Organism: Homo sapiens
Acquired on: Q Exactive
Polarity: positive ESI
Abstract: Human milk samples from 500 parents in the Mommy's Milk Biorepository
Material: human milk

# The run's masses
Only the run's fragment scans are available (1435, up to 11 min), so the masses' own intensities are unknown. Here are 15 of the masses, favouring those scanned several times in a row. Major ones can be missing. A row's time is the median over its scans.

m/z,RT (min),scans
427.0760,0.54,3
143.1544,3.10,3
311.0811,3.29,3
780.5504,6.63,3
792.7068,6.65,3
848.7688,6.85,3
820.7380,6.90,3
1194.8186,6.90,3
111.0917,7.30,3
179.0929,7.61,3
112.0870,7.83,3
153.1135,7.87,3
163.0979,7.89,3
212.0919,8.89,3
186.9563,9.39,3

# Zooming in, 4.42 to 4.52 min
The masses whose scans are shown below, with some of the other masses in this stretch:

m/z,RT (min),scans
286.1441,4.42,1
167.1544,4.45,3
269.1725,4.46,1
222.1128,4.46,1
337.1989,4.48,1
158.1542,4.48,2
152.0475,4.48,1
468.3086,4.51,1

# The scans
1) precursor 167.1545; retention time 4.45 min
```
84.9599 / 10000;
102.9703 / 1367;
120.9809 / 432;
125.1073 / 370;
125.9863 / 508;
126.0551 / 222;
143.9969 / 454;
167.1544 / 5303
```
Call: Ion formula probably C10H19N2+. This spectrum alone may not be enough to confirm it. Much of the strong signal is not assigned to this ion.

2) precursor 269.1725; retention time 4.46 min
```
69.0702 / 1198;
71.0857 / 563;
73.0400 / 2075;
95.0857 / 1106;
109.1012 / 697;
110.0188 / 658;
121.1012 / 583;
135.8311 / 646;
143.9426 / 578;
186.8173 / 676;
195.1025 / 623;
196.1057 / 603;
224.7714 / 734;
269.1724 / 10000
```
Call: Ion formula C13H26NaO4+; adduct and structure open. This ion alone may not settle the call.

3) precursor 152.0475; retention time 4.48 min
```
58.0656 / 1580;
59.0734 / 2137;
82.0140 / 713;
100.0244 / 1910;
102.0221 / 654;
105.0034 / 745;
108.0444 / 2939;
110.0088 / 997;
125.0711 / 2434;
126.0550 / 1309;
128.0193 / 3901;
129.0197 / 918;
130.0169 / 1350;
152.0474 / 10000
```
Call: Ion formula probably C6H11KNO+. This ion alone may not settle the call. Much of the strong signal is not assigned to this ion.

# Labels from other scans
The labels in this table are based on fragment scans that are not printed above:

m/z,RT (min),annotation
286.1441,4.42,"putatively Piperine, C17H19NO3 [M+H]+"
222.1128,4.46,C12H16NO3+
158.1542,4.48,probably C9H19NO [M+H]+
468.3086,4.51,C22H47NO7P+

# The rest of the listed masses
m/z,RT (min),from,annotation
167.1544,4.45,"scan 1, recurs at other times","tentatively C10H19N2+ (the spectrum may be mixed) (perhaps background, or a peak's tail)"
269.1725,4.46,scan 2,probably C13H26NaO4+
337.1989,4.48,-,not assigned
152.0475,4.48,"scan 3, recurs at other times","tentatively C6H11KNO+ (the spectrum may be mixed) (perhaps background, or a peak's tail)"